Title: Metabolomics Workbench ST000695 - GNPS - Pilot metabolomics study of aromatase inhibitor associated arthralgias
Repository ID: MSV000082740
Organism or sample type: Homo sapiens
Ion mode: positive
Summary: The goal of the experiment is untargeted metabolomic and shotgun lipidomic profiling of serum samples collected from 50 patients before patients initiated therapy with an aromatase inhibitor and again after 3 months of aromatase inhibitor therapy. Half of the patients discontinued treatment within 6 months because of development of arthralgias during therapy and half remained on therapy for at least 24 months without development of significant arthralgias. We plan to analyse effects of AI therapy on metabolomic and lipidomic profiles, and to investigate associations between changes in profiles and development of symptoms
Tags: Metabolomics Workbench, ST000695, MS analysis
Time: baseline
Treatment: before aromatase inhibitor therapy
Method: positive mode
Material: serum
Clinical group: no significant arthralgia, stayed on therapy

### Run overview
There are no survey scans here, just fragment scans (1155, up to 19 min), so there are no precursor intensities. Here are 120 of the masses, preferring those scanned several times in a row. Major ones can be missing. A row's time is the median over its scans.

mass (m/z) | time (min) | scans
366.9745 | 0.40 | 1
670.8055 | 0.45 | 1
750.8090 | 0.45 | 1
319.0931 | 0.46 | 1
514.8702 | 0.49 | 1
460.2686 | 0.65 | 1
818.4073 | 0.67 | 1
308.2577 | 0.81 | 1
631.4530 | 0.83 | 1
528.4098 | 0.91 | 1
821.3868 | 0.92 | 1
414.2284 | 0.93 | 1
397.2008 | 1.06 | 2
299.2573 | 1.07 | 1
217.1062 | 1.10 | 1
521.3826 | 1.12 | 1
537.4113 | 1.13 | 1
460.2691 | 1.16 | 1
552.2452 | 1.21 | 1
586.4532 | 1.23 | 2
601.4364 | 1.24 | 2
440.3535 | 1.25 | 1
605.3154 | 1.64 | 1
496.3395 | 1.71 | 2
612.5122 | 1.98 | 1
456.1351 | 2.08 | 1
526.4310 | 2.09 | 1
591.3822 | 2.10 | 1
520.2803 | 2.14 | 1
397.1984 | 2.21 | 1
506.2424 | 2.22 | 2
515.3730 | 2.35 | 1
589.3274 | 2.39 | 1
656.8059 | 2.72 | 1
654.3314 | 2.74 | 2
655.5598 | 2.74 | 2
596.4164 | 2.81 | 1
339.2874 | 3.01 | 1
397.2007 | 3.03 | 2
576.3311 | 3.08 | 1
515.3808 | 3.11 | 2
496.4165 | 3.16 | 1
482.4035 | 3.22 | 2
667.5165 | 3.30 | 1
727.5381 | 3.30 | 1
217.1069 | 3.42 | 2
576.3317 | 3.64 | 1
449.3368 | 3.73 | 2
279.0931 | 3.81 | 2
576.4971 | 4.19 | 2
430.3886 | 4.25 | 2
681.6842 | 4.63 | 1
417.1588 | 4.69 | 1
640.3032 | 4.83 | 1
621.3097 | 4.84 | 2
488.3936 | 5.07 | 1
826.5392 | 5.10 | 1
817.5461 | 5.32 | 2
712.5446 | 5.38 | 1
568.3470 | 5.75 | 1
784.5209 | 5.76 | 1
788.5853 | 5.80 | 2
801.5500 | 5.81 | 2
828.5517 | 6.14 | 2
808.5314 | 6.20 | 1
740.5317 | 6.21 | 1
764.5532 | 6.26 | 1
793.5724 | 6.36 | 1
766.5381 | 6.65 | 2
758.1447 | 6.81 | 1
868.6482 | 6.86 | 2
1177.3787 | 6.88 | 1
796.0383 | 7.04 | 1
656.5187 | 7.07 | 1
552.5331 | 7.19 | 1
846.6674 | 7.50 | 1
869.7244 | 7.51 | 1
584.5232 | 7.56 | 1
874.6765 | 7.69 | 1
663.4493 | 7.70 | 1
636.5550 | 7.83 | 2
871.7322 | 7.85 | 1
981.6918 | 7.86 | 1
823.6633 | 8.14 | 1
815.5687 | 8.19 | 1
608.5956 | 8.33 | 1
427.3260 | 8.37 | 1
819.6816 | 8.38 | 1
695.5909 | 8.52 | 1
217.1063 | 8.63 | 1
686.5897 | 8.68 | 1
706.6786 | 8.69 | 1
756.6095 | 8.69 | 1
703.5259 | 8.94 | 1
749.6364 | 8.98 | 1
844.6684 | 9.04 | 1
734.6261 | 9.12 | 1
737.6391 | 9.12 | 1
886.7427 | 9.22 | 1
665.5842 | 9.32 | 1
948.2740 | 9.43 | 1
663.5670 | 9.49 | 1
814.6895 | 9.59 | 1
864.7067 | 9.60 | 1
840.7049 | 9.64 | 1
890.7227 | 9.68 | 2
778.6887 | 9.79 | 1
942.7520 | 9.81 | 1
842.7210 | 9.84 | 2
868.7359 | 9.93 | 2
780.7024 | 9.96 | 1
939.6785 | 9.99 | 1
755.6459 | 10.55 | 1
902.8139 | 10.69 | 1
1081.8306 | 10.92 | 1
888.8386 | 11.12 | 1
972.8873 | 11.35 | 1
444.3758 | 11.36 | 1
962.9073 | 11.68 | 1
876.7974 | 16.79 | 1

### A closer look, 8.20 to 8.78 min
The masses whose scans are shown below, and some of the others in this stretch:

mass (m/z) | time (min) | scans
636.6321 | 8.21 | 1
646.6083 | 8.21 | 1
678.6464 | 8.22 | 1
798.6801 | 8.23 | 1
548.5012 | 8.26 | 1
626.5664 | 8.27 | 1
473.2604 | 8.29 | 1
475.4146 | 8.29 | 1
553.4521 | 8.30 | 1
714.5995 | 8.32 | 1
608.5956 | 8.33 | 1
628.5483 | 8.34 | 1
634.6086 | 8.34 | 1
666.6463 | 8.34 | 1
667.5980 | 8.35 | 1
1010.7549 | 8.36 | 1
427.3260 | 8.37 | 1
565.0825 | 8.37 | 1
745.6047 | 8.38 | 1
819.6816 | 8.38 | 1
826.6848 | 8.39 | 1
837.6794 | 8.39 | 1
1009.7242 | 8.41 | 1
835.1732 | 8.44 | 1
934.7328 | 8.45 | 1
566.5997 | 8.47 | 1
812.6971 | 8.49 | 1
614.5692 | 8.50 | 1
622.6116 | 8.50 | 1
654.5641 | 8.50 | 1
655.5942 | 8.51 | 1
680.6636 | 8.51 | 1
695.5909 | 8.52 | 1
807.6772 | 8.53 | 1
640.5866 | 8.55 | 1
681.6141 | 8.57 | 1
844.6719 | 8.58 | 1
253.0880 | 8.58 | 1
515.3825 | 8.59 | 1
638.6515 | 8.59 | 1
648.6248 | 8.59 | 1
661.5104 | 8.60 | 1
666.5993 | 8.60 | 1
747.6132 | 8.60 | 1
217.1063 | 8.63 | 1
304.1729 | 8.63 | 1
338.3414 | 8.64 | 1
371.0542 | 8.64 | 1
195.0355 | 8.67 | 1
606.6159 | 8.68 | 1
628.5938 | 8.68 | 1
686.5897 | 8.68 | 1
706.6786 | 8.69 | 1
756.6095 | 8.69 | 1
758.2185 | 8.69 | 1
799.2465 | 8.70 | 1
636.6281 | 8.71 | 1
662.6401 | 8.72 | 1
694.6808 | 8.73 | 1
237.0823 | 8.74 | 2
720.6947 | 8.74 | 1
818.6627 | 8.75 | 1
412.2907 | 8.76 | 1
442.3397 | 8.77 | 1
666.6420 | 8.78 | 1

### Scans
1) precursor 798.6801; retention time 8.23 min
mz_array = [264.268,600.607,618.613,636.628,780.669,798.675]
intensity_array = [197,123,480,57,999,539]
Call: Best formula C47H91NO8 as [M+H]+; not identified further.
Peak formulas, by exact mass: 798.675 = C47H92NO8+ (precursor) | 780.669 = C47H90NO7+ loss of H2O | 636.628 = C41H82NO3+ loss of C6H10O5 | 618.613 = C45H78+• | 600.607 = C41H78NO+ loss of C6H14O7 | 264.268 = C18H34N+

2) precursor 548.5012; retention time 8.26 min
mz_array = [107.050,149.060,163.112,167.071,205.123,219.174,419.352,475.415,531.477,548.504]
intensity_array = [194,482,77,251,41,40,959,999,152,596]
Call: Ion formula C35H66NO3+; adduct and structure open. Estimated probability 1.00.
Peak formulas, by exact mass: 548.504 = C35H66NO3+ (precursor) | 531.477 = C35H63O3+ loss of NH3 | 475.415 = C31H55O3+ loss of C4H11N | 419.352 = C27H47O3+ loss of C8H19N | 205.123 = C13H17O2+ | 167.071 = C9H11O3+ | 163.112 = C11H15O+ | 149.060 = C9H9O2+ | 107.050 = C7H7O+

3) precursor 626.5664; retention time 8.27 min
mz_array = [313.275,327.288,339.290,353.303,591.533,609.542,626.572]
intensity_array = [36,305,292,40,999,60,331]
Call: DG 17:0_18:1, C38H72O5, [M+NH4]+; diacylglycerol by its class-specific fragments. Chain lengths come from the fragments; sn-positions and double-bond positions are open.
Peak formulas, by exact mass: 626.572 = C38H76NO5+ (precursor) | 609.542 = C38H73O5+ loss of NH3 | 591.533 = C38H71O4+ loss of H2O + NH3 | 339.290 = C21H39O3+ | 327.288 = C20H39O3+

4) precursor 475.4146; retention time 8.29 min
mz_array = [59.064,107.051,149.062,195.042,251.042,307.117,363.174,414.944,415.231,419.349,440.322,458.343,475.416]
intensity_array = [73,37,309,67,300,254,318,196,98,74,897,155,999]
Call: Ion formula C31H55O3+; adduct and structure open. A better scan would help confirm this.

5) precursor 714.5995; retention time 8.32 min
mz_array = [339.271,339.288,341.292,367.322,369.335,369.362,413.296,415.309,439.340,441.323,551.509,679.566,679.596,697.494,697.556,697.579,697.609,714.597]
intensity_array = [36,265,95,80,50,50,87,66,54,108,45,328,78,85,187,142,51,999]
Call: Neutral losses: NH3 to 697.579, H2O + NH3 to 679.566.

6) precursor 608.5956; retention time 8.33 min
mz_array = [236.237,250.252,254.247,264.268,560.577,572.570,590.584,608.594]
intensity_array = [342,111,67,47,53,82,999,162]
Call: Tentatively the lipid Cer 39:1;O2 (C39H77NO3, [M+H]+). Estimated probability 0.62.
Peak formulas, by exact mass: 608.594 = C39H78NO3+ (precursor) | 590.584 = C39H76NO2+ loss of H2O | 560.577 = C38H74NO+ loss of CH4O2 | 264.268 = C18H34N+ | 254.247 = C16H32NO+ | 250.252 = C17H32N+ | 236.237 = C16H30N+

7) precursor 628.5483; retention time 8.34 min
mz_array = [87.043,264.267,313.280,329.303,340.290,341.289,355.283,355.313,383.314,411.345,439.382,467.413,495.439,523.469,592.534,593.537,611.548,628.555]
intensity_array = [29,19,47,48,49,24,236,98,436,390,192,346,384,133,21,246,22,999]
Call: Ion formula C37H74NO6+; adduct and structure open. Estimated probability 1.00.
Peak formulas, by exact mass: 628.555 = C37H74NO6+ (precursor) | 592.534 = C37H70NO4+ loss of 2 H2O | 523.469 = C33H63O4+ loss of C4H11NO2 | 495.439 = C31H59O4+ loss of C6H15NO2 | 467.413 = C29H55O4+ loss of C8H19NO2 | 439.382 = C27H51O4+ loss of C10H23NO2 | 411.345 = C25H47O4+ | 383.314 = C23H43O4+ | 355.283 = C21H39O4+ | 264.267 = C18H34N+

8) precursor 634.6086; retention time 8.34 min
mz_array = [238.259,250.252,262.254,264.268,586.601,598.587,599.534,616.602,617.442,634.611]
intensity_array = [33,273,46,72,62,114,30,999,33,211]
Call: C41H80NO3+; most likely C41H79NO3 as [M+H]+. No structure assigned. Estimated probability 0.99.
Peak formulas, by exact mass: 634.611 = C41H80NO3+ (precursor) | 616.602 = C41H78NO2+ loss of H2O | 264.268 = C18H34N+ | 262.254 = C18H32N+ | 250.252 = C17H32N+

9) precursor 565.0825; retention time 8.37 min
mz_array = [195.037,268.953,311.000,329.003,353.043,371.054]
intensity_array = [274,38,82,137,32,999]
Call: Tentative formulas, best first: C16H27N2O16P2+, score 0.22.

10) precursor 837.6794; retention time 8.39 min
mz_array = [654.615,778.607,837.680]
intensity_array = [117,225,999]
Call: Probably SM 42:1;O2, C47H95N2O6P, as [M+Na]+. Estimated probability 0.86.
Peak formulas, by exact mass: 837.680 = C47H95N2NaO6P+ (precursor) | 778.607 = C44H86NNaO6P+ loss of C3H9N

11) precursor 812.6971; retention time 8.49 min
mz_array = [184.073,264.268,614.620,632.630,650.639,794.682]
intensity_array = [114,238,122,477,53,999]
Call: C48H94NO8+; most likely C48H93NO8 as [M+H]+. No structure assigned. Estimated probability 1.00.
Peak formulas, by exact mass: 794.682 = C48H92NO7+ loss of H2O | 632.630 = C46H80+• | 614.620 = C42H80NO+ loss of C6H14O7 | 264.268 = C18H34N+

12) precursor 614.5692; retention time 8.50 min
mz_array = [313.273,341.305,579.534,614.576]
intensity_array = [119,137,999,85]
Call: C37H76NO5+; most likely C37H72O5 as [M+NH4]+. No structure assigned. Estimated probability 0.91.
Peak formulas, by exact mass: 614.576 = C37H76NO5+ (precursor) | 579.534 = C37H71O4+ loss of H2O + NH3 | 341.305 = C21H41O3+ | 313.273 = C19H37O3+

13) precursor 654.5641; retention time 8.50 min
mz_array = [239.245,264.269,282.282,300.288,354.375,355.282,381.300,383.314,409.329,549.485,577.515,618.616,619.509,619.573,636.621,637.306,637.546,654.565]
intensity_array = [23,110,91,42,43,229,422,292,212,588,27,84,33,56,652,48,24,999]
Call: Best ion formula, uncertain: C39H76NO6+. Estimated probability 0.83.
Peak formulas, by exact mass: 654.565 = C39H76NO6+ (precursor) | 549.485 = C35H65O4+ loss of C4H11NO2 | 409.329 = C25H45O4+ | 383.314 = C23H43O4+ | 381.300 = C23H41O4+ | 355.282 = C21H39O4+ | 354.375 = C23H48NO+ | 300.288 = C18H38NO2+ | 264.269 = C18H34N+

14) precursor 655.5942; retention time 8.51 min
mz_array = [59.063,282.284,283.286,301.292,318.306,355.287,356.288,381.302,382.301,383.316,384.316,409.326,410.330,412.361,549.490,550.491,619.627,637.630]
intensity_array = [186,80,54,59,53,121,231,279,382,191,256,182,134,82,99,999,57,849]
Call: Best ion formula, uncertain: C39H79N2O5+. This ion alone may not settle the call.

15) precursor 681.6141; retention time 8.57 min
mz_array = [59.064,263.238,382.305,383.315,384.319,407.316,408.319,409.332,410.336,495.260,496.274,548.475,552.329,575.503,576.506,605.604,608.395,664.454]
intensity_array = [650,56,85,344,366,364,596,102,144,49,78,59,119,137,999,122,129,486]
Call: Best ion formula, uncertain: C41H81N2O5+. A better scan would help confirm this.

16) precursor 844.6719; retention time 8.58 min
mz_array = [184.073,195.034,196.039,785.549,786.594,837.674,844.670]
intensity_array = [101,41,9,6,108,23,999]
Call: phosphatidylcholine; PC 40:1; C48H94NO8P; [M+H]+.
Peak formulas, by exact mass: 844.670 = C48H95NO8P+ (precursor) | 184.073 = C5H15NO4P+

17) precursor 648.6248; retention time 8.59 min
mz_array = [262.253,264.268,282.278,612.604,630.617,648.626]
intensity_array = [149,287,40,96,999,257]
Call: Ion formula C42H82NO3+; adduct and structure open. Estimated probability 1.00. Class: Sphingolipids.
Peak formulas, by exact mass: 648.626 = C42H82NO3+ (precursor) | 630.617 = C42H80NO2+ loss of H2O | 282.278 = C18H36NO+ | 264.268 = C18H34N+ | 262.253 = C18H32N+

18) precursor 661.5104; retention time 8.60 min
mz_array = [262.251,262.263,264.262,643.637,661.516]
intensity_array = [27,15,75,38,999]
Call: Best ion formula, uncertain: C39H74KO5+. This ion alone may not settle the call.

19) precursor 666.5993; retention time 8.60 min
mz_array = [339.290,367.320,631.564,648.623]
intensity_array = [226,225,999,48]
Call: DG 18:1_20:1, C41H76O5, [M+NH4]+; diacylglycerol by its class-specific fragments.
Peak formulas, by exact mass: 631.564 = C41H75O4+ loss of H2O + NH3 | 367.320 = C23H43O3+ | 339.290 = C21H39O3+

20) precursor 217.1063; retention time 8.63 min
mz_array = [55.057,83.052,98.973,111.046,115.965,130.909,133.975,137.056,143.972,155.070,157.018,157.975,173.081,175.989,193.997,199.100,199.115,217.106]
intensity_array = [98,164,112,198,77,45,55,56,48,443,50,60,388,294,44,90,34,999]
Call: Best ion formula, uncertain: C10H17O5+. The call may need more than this one scan.

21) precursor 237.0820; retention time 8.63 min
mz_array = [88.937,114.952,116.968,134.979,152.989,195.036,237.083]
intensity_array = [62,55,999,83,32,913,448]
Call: Reads as inorganic or metal-containing ion. Estimated probability 0.93.

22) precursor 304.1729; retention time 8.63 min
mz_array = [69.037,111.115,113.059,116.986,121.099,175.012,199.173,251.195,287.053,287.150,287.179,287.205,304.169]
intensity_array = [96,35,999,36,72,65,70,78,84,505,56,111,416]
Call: Tentative formulas, best first: C14H26NO6+, score 0.54. If C14H26NO6+: fragment formulas: 287.150 C14H23O6+, 113.059 C6H9O2+.

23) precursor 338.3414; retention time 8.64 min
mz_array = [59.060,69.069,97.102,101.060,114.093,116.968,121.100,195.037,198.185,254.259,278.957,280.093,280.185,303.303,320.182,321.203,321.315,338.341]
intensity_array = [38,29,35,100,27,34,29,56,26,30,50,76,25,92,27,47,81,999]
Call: Best ion formula, uncertain: C22H44NO+.

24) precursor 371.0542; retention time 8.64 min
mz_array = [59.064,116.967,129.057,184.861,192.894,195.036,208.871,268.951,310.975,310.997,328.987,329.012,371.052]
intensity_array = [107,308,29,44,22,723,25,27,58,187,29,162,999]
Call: Reads as metal adduct ion. Estimated probability 0.78.

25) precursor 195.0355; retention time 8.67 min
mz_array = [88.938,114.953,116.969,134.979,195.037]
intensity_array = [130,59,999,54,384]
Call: Reads as inorganic or metal-containing ion. Estimated probability 0.80.

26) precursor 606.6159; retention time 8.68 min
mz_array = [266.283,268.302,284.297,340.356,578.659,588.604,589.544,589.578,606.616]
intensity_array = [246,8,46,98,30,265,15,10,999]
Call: Ion formula C40H80NO2+; adduct and structure open. Estimated probability 1.00.
Peak formulas, by exact mass: 606.616 = C40H80NO2+ (precursor) | 340.356 = C22H46NO+ | 284.297 = C18H38NO+ | 266.283 = C18H36N+
Chance of each structure for C40H79NO2 [M+H]+: N-[(E,2S,3R)-3-hydroxyoctadec-4-en-2-yl]docosanamide, CCCCCCCCCCCCCC=CC(O)C(C)NC(=O)CCCCCCCCCCCCCCCCCCCCC (43%) | CCCCCCCCCCCCCC=CC(O)CCNC(=O)CCCCCCCCCCCCCCCCCCCCC (in silico) (3%) | CCCCCCCCCCCCCC=CCC(CO)NC(=O)CCCCCCCCCCCCCCCCCCCCC (in silico) (3%) | something else (51%)

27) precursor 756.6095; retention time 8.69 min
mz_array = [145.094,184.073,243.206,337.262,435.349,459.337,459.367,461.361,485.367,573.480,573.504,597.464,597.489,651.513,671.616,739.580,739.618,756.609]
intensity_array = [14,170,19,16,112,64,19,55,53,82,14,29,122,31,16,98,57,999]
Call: The ion is best explained as C47H82NO6+.
Peak formulas, by exact mass: 756.609 = C47H82NO6+ (precursor) | 597.489 = C39H65O4+ loss of C8H17NO2 | 461.361 = C29H49O4+ | 459.367 = C26H51O6+ | 459.337 = C28H45NO4+• | 435.349 = C27H47O4+

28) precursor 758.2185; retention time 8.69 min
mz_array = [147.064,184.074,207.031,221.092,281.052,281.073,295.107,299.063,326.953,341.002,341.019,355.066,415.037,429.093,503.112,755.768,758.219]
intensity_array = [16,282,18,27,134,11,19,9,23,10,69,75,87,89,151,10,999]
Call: Reads as siloxane background ion. Estimated probability 0.95.

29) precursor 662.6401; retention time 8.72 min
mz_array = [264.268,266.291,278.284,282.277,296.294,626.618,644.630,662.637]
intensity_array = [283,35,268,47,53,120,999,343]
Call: Tentatively the lipid Cer 43:2;O2 (C43H83NO3, [M+H]+). Estimated probability 0.59.
Peak formulas, by exact mass: 644.630 = C43H82NO2+ loss of H2O | 296.294 = C19H38NO+ | 278.284 = C19H36N+ | 264.268 = C18H34N+

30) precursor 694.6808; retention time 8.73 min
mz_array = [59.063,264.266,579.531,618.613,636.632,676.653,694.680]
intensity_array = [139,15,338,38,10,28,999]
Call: Reads as inorganic or metal-containing ion. Estimated probability 0.80.

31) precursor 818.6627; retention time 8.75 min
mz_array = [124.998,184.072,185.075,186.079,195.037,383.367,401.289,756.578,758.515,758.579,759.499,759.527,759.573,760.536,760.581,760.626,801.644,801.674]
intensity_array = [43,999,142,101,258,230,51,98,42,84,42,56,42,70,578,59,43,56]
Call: phosphatidylcholine; PC 38:0; C46H92NO8P; [M+H]+. Sum composition; the individual chains are not resolved.
Peak formulas, by exact mass: 760.626 = C43H87NO7P+ loss of C3H6O | 760.581 = C42H83NO8P+ loss of C4H10 | 383.367 = C28H47+

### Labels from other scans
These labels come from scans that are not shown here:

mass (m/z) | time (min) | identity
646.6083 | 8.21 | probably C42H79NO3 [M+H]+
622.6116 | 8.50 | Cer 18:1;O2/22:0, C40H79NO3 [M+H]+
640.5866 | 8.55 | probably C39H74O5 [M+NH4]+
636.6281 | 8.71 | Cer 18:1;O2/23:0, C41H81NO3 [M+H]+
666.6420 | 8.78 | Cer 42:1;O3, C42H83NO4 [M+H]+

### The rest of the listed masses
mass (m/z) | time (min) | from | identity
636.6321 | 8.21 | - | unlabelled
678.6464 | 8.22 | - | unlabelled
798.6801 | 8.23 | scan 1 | probably C47H91NO8 [M+H]+
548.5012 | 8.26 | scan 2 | C35H66NO3+
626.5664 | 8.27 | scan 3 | DG 17:0_18:1, C38H72O5 [M+NH4]+
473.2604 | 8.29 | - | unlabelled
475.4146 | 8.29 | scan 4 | probably C31H55O3+
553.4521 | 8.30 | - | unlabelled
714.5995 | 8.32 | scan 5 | unlabelled
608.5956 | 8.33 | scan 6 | tentatively Cer 39:1;O2, C39H77NO3 [M+H]+
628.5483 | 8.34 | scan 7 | C37H74NO6+
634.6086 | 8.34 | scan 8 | probably C41H79NO3 [M+H]+
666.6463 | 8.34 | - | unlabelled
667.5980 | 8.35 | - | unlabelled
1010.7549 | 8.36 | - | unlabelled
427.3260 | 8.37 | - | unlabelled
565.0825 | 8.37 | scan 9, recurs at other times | unlabelled (perhaps background, or a peak's tail)
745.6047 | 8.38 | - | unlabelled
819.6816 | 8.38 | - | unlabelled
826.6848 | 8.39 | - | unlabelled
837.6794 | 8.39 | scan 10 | likely SM 42:1;O2, C47H95N2O6P [M+Na]+
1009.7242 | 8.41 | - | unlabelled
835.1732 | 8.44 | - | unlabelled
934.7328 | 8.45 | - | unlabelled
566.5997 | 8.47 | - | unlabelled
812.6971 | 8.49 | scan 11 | probably C48H93NO8 [M+H]+
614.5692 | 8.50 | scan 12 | probably C37H72O5 [M+NH4]+
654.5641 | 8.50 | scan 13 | tentatively C39H76NO6+
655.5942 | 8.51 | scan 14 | tentatively C39H79N2O5+
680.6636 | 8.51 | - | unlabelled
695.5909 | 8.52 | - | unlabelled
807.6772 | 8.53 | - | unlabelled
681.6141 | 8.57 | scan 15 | tentatively C41H81N2O5+
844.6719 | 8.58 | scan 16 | PC 40:1, C48H94NO8P [M+H]+
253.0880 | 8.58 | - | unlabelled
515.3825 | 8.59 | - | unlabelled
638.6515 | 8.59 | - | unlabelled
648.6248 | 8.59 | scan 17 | C42H82NO3+
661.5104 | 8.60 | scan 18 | tentatively C39H74KO5+
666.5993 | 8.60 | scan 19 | DG 18:1_20:1, C41H76O5 [M+NH4]+
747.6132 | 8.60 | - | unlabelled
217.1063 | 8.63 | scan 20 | tentatively C10H17O5+
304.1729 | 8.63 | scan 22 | unlabelled
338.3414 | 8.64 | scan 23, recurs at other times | tentatively C22H44NO+ (perhaps background, or a peak's tail)
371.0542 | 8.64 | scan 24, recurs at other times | probably a metal adduct ion (perhaps background, or a peak's tail)
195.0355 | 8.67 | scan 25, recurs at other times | probably an inorganic or metal-containing ion (perhaps background, or a peak's tail)
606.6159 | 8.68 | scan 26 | C40H80NO2+
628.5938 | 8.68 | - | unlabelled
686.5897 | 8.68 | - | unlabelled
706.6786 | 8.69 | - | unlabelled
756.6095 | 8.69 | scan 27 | C47H82NO6+
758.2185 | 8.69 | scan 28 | probably a siloxane background ion
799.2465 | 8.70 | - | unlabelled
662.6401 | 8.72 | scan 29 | tentatively Cer 43:2;O2, C43H83NO3 [M+H]+
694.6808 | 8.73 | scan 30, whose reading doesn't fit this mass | unlabelled
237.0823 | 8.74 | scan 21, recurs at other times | probably an inorganic or metal-containing ion (perhaps background, or a peak's tail)
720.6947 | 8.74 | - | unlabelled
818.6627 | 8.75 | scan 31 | PC 38:0, C46H92NO8P [M+H]+
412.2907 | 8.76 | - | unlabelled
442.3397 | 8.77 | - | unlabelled